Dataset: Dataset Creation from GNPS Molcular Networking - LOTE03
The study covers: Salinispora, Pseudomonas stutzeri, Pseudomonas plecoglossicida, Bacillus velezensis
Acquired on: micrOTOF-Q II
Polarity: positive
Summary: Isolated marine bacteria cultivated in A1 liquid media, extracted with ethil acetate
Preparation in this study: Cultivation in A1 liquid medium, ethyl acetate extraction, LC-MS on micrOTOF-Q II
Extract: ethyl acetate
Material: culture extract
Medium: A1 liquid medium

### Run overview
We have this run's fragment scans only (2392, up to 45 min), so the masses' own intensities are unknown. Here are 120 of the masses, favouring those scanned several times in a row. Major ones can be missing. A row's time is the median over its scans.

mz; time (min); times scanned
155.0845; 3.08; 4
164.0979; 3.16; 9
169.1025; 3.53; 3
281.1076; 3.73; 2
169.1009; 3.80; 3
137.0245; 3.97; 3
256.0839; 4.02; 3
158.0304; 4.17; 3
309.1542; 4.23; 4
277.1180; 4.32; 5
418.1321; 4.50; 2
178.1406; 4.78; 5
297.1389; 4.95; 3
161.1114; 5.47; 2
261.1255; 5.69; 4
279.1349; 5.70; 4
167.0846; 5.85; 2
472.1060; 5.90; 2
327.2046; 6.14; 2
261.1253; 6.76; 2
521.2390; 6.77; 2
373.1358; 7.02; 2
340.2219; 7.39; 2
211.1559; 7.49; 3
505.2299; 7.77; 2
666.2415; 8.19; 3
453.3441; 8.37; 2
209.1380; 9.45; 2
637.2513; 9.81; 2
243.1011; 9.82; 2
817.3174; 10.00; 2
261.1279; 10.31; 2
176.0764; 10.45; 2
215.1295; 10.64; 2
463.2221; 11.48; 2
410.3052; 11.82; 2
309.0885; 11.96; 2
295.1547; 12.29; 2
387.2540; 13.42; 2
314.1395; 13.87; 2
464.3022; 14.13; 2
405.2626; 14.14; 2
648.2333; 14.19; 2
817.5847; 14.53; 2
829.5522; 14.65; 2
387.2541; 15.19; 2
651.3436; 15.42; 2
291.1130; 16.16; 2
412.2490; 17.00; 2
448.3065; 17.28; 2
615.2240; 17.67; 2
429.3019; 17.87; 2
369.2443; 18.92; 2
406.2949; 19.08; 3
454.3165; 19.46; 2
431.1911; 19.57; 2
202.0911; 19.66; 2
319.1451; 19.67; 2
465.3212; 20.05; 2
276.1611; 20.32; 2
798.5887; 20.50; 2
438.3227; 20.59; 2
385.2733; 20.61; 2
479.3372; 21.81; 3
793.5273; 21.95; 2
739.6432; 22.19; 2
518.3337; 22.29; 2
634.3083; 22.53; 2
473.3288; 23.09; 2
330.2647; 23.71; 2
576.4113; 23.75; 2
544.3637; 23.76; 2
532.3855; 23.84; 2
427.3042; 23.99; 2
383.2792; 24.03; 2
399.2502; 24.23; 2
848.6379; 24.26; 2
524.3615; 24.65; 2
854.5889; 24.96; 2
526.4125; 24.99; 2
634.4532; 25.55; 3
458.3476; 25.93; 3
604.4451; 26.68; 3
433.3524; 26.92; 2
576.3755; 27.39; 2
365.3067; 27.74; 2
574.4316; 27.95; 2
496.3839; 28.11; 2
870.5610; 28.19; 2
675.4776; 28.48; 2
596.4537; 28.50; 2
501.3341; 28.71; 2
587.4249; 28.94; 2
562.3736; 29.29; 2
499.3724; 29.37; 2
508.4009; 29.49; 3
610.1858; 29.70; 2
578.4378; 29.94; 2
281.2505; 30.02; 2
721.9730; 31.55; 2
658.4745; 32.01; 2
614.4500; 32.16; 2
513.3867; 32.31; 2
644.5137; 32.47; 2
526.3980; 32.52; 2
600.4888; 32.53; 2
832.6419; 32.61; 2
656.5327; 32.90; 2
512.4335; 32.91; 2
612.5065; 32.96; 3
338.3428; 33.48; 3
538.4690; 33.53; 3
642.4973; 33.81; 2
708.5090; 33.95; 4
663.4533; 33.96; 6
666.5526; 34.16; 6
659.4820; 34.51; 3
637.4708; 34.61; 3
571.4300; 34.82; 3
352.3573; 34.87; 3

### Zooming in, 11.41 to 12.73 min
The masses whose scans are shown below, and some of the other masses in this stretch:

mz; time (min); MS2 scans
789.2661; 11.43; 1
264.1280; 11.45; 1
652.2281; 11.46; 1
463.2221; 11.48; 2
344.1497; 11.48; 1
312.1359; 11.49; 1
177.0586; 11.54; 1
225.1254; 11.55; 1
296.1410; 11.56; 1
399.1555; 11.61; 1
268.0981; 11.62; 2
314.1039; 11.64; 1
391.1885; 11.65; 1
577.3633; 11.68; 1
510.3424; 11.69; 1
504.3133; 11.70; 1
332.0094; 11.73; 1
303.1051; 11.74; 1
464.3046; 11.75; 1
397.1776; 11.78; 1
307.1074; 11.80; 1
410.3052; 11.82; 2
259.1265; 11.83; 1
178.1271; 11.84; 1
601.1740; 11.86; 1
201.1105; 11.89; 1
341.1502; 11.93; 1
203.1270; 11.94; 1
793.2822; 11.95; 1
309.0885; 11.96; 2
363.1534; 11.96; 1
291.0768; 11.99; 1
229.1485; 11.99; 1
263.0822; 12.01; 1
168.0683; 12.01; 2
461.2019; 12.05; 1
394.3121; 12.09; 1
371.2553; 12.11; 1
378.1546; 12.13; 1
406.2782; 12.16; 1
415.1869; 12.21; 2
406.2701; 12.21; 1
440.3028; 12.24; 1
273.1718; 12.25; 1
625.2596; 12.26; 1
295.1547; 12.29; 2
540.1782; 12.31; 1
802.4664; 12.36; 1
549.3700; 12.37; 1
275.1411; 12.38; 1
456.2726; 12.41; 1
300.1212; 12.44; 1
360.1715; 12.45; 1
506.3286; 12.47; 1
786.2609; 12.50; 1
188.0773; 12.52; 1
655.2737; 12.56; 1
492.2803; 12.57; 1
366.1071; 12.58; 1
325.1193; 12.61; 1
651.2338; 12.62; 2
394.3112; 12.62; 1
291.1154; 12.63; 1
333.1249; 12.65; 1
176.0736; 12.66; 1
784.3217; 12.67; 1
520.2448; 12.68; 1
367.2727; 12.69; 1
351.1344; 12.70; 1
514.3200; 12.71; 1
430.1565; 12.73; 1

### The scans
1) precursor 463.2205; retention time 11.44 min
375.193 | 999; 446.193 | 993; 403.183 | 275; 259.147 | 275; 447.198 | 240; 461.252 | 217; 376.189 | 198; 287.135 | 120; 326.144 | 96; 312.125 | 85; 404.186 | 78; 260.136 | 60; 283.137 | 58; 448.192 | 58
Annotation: Mass differences fit NH3 to 446.193.

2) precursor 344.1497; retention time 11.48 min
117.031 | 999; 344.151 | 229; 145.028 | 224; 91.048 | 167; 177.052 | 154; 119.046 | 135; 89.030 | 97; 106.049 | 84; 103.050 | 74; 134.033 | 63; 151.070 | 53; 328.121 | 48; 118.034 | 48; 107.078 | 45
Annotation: Ion formula C19H22NO5+; adduct and structure open. Much of the strong signal is not assigned to this ion.

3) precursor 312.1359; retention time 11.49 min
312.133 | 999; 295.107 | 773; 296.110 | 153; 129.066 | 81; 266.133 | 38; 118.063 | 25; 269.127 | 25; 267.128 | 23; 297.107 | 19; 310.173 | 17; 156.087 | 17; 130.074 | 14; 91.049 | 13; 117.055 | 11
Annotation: C17H18N3O3+; most likely C17H17N3O3 as [M+H]+. No structure assigned. Confidence 0.89.
Peak formulas, by exact mass: 312.133 precursor; 295.107 C17H15N2O3+ (NH3 lost); 129.066 C5H9N2O2+ (C12H9NO lost)

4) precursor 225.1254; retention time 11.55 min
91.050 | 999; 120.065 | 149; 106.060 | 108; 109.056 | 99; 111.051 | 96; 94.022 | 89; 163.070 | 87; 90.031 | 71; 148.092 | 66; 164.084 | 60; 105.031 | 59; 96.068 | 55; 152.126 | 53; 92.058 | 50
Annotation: Tentative formulas, best first: C11H17N2O3+, score 0.26. Low-mass fragments fit 120.065 C4H10NO3+.

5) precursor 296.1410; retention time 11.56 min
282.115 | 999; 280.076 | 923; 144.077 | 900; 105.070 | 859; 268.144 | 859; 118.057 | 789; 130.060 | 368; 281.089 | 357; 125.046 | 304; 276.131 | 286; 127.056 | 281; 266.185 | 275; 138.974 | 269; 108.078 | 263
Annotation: Mass differences fit CO to 268.144. Low-mass fragments fit 144.077 C5H10N3O2+, 105.070 C8H9+.

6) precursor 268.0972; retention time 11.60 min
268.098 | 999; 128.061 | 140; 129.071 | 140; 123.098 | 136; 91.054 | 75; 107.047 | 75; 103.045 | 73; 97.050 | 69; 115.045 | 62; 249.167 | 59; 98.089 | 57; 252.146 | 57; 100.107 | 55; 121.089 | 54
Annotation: Tentative composition C16H14NO3+.

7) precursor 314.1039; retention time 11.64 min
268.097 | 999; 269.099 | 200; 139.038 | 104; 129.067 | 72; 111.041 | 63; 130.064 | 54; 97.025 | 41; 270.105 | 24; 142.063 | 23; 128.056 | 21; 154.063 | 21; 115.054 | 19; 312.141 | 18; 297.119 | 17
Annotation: Tentative composition C17H16NO5+. Confidence 0.74.
Peak formulas, by exact mass: 268.097 C16H14NO3+ (CH2O2 lost); 139.038 C7H7O3+ (C10H9NO2 lost)

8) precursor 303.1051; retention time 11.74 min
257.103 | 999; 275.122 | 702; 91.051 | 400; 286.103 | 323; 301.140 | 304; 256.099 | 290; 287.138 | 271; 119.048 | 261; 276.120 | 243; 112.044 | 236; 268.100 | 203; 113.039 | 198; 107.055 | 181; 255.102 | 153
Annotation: Mass differences fit CH4S to 255.102. Low-mass fragments fit 113.039 C9H5+.

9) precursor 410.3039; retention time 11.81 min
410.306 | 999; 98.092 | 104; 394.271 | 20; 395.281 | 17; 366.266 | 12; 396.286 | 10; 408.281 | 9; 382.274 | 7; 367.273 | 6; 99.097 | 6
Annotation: C27H40NO2+; most likely C27H39NO2 as [M+H]+. No structure assigned.

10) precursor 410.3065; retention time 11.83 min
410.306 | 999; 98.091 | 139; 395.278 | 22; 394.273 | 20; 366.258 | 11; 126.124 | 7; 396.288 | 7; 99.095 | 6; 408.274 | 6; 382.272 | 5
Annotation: C27H40NO2+; most likely C27H39NO2 as [M+H]+. No structure assigned.

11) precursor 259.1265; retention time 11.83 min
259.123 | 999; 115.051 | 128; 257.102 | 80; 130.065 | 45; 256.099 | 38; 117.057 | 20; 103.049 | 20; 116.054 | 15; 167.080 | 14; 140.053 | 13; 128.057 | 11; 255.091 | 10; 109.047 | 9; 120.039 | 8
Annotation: No confident match or formula.

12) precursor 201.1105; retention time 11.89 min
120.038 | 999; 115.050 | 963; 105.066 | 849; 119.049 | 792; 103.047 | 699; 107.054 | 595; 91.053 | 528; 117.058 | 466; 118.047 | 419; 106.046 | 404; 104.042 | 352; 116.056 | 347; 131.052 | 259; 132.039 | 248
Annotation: Not annotated.

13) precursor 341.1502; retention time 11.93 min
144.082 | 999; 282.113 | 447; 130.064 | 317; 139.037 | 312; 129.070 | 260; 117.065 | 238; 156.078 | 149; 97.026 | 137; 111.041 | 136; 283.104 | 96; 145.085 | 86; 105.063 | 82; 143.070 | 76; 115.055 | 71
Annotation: C19H21N2O4+; most likely C19H20N2O4 as [M+H]+. No structure assigned. Confidence 0.84. Likely class: Indoles and derivatives.
Peak formulas, by exact mass: 282.113 C17H16NO3+ (C2H5NO lost); 144.082 C10H10N+ (C9H11NO4 lost); 143.070 C7H11O3+ (C12H10N2O lost); 129.070 C10H9+; 117.065 C4H9N2O2+; 115.055 C9H7+

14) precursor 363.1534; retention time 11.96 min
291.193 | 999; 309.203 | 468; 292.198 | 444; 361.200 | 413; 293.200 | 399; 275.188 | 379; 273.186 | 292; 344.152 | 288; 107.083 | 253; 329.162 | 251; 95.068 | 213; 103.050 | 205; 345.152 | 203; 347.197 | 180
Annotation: Low-mass fragments fit 103.050 C3H7N2O2+.

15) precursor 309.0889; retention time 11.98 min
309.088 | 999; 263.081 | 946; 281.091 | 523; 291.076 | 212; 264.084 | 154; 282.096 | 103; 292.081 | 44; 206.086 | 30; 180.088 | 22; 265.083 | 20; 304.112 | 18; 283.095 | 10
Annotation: Likely Flazin, O=C(O)c1cc2c([nH]c3ccccc32)c(-c2ccc(CO)o2)n1 (C17H12N2O4, [M+H]+). Confidence 0.74.
Peak formulas, by exact mass: 309.088 precursor; 291.076 C17H11N2O3+ (H2O lost); 281.091 C16H13N2O3+ (CO lost); 263.081 C16H11N2O2+ (CH2O2 lost)
Structure candidates for C17H12N2O4 [M+H]+, most likely first: Flazin, O=C(O)c1cc2c([nH]c3ccccc32)c(-c2ccc(CO)o2)n1 0.74; something else 0.26

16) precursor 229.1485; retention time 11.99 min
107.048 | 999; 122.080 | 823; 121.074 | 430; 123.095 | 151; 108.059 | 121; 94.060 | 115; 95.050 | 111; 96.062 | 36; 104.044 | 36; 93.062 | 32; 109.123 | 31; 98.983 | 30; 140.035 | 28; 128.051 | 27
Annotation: Low-mass fragments fit 122.080 C4H12NO3+.

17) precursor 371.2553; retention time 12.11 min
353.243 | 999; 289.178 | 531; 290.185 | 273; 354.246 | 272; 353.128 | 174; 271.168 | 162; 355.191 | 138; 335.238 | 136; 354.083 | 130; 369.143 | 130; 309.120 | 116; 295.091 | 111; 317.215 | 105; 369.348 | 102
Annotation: Tentative formulas, best first: C19H35N2O5+, score 0.79. If right, neutral C19H34N2O5, [M+H]+. Assuming C19H35N2O5+: peaks explained: 353.243 C19H33N2O4+, 289.178 C18H25O3+, 271.168 C18H23O2+. Mass differences fit H2O to 353.243.

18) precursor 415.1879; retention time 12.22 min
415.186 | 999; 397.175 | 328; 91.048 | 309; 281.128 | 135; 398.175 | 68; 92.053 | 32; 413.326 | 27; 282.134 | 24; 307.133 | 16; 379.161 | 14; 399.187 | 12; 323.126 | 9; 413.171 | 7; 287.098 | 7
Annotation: Tentative composition C22H27N2O6+. Confidence 0.77.
Peak formulas, by exact mass: 415.186 precursor; 397.175 C22H25N2O5+ (H2O lost); 307.133 C20H19O3+ (C2H8N2O3 lost); 281.128 C17H17N2O2+ (C5H10O4 lost)

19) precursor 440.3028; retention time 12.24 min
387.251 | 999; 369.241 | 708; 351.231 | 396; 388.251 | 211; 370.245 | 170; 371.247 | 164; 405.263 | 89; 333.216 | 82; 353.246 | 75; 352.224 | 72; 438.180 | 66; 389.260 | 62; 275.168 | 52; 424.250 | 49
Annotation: Ion formula C24H42NO6+; adduct and structure open. Confidence 0.97.
Peak formulas, by exact mass: 405.263 C24H37O5+ (H2O + NH3 lost); 388.251 C23H34NO4+; 387.251 C24H35O4+ (2 H2O + NH3 lost); 369.241 C24H33O3+; 351.231 C24H31O2+

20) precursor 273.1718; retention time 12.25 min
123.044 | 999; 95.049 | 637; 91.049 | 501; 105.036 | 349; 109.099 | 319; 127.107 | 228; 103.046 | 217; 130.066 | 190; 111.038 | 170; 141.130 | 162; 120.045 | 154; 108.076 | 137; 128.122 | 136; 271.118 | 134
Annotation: Mass differences fit C5H8O4 to 141.130. Low-mass fragments fit 130.066 C9H8N+.

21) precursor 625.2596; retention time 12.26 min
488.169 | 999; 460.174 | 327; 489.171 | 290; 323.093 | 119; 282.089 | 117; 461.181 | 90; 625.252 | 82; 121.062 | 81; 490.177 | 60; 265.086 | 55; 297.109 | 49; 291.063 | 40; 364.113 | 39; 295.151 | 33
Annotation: C36H37N2O8+; most likely C36H36N2O8 as [M+H]+. No structure assigned. Confidence 0.99.
Peak formulas, by exact mass: 625.252 precursor; 488.169 C28H26NO7+ (C8H11NO lost); 460.174 C27H26NO6+ (C9H11NO2 lost); 323.093 C19H15O5+; 297.109 C13H17N2O6+; 282.089 C17H14O4+•; 265.086 C17H13O3+
Structure candidates for C36H36N2O8 [M+H]+, most likely first: Cannabisin D, COc1cc(C2c3cc(O)c(OC)cc3C=C(C(=O)NCCc3ccc(O)cc3)C2C(=O)NCCc2ccc(O)cc2)ccc1O 0.11; COc1cc(C2c3cc(O)c(OC)cc3C(=CC(=O)NCCc3ccc(O)cc3)C2C(=O)NCCc2ccc(O)cc2)ccc1O 0.05; Grossamide or its isomer, COc1cc(C2Oc3c(OC)cc(C=CC(=O)NCCc4ccc(O)cc4)cc3C2C(=O)NCCc2ccc(O)cc2)ccc1O 0.03; COc1cc(C=C(C(=O)NCCc2ccc(O)cc2)C(=Cc2ccc(O)c(OC)c2)C(=O)NCCc2ccc(O)cc2)ccc1O 0.03; something else 0.78

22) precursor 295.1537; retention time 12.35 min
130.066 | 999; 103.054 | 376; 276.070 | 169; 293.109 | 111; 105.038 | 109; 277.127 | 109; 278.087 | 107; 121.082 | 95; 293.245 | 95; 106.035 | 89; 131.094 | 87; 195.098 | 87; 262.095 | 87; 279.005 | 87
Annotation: Low-mass fragments fit 130.066 C9H8N+, 103.054 C8H7+.

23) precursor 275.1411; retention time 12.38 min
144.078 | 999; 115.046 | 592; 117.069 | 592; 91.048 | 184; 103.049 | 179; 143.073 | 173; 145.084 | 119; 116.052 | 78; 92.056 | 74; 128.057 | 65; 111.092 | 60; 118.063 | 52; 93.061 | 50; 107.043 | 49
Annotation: Tentative composition C15H19N2O3+.

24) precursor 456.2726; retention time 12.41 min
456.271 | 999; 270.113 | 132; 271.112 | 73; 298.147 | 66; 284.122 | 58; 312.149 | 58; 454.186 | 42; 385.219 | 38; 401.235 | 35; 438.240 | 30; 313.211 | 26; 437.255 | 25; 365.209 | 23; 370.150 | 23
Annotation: Mass differences fit C3H9NO2 to 365.209.

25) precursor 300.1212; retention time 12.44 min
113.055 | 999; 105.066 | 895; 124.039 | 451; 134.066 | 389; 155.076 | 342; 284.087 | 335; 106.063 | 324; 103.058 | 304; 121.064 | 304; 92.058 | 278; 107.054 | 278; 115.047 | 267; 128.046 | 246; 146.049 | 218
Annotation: Low-mass fragments fit 105.066 C3H9N2O2+.

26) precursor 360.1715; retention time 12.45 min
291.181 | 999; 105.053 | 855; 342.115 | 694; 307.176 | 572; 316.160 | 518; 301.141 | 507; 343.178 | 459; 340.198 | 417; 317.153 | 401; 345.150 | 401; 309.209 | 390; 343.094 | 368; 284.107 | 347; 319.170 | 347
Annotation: Not annotated.

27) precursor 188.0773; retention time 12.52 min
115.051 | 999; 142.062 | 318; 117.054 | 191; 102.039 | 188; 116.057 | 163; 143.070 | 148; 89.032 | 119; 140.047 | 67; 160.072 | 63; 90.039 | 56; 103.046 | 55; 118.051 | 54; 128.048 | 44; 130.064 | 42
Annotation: Low-mass fragments fit 117.054 C5H9O3+.

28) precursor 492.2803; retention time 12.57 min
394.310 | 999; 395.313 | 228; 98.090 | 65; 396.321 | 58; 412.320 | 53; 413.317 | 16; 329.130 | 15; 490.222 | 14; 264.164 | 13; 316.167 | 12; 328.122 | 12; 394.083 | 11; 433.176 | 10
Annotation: C27H42NO5S+; most likely C27H41NO5S as [M+H]+. No structure assigned. Confidence 0.70.
Peak formulas, by exact mass: 412.320 C27H42NO2+ (SO3 lost); 394.310 C27H40NO+ (H2O4S lost)

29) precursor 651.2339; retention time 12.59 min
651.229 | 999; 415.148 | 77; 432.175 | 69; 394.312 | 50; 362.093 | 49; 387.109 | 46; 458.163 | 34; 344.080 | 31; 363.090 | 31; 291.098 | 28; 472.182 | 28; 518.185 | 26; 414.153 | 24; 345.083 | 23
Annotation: Tentative formulas, best first: C29H39N4O11S+, score 0.15.

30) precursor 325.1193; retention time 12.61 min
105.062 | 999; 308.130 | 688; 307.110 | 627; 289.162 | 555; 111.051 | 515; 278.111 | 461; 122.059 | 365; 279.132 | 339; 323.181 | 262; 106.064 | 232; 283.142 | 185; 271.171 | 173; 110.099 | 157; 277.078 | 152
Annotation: Mass differences fit H2O to 307.110.

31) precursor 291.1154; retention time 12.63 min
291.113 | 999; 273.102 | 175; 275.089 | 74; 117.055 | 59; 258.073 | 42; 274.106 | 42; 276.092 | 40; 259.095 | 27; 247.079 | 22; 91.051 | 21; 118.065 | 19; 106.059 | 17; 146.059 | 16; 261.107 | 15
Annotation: Low-mass fragments fit 118.065 C8H8N+, 117.055 C5H9O3+.

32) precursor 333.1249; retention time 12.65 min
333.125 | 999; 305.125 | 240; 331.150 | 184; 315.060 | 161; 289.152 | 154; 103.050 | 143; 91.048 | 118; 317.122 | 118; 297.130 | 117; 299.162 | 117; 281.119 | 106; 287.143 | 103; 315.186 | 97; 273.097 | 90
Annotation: Low-mass fragments fit 103.050 C3H7N2O2+.

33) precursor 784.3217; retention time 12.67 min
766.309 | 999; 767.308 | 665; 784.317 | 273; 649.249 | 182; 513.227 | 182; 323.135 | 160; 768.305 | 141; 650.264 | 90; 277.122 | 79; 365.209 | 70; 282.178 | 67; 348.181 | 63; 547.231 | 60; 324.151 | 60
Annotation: Tentative composition C40H50NO15+. Confidence 0.58.
Peak formulas, by exact mass: 784.317 precursor; 768.305 C40H48O15+•; 766.309 C40H48NO14+ (H2O lost); 650.264 C35H40NO11+ (C5H10O4 lost); 649.249 C32H41O14+ (C8H9NO lost); 547.231 C32H35O8+; 513.227 C32H33O6+; 348.181 C19H26NO5+; 323.135 C13H23O9+; 277.122 C19H17O2+

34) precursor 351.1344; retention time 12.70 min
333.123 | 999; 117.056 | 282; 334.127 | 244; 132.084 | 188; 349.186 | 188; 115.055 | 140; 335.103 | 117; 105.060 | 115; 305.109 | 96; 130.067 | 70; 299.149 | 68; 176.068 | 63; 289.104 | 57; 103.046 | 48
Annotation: Tentative composition C20H19N2O4+. Confidence 0.58.
Peak formulas, by exact mass: 335.103 C19H15N2O4+ (CH4 lost); 333.123 C20H17N2O3+ (H2O lost); 117.056 C5H9O3+; 115.055 C9H7+

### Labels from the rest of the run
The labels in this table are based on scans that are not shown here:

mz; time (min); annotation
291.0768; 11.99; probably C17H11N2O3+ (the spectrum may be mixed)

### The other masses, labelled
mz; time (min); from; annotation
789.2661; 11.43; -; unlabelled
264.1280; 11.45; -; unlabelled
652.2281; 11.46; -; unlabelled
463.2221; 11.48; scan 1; unlabelled
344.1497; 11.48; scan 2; probably C19H22NO5+ (the spectrum may be mixed)
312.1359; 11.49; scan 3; probably C17H17N3O3 [M+H]+
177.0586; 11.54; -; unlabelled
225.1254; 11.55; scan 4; unlabelled
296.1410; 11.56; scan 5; unlabelled
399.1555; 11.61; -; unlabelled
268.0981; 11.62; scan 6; tentatively C16H14NO3+
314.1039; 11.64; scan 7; tentatively C17H16NO5+
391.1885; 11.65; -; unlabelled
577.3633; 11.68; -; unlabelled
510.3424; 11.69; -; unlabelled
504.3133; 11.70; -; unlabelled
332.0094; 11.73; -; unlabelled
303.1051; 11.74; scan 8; unlabelled
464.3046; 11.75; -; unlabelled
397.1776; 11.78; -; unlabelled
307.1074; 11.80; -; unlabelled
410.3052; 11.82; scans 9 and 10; probably C27H39NO2 [M+H]+
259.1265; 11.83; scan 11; unlabelled
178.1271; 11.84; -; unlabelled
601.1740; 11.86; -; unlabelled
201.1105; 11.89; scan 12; unlabelled
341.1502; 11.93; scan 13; probably C19H20N2O4 [M+H]+
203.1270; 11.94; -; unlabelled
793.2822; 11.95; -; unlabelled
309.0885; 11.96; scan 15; likely Flazin, C17H12N2O4 [M+H]+
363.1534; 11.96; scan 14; unlabelled
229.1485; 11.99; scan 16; unlabelled
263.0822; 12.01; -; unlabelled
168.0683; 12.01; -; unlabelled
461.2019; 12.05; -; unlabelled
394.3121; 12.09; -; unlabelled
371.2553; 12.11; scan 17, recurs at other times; unlabelled (perhaps background, or a peak's tail)
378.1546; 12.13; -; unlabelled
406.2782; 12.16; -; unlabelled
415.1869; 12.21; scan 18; tentatively C22H27N2O6+
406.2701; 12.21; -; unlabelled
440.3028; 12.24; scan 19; C24H42NO6+
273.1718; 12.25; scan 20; unlabelled
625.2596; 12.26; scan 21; probably C36H36N2O8 [M+H]+
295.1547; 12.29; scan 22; unlabelled
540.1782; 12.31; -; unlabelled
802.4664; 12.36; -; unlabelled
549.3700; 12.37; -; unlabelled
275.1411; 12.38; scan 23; tentatively C15H19N2O3+
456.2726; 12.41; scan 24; unlabelled
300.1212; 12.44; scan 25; unlabelled
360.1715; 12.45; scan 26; unlabelled
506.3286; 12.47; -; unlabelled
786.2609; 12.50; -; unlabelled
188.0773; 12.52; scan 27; unlabelled
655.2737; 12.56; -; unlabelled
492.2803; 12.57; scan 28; probably C27H41NO5S [M+H]+
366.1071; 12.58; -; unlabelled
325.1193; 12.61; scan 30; unlabelled
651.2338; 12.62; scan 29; unlabelled
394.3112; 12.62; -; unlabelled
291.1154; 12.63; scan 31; unlabelled
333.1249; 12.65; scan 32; unlabelled
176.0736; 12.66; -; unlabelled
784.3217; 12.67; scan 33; tentatively C40H50NO15+
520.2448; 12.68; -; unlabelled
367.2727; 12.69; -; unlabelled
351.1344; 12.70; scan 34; tentatively C20H19N2O4+
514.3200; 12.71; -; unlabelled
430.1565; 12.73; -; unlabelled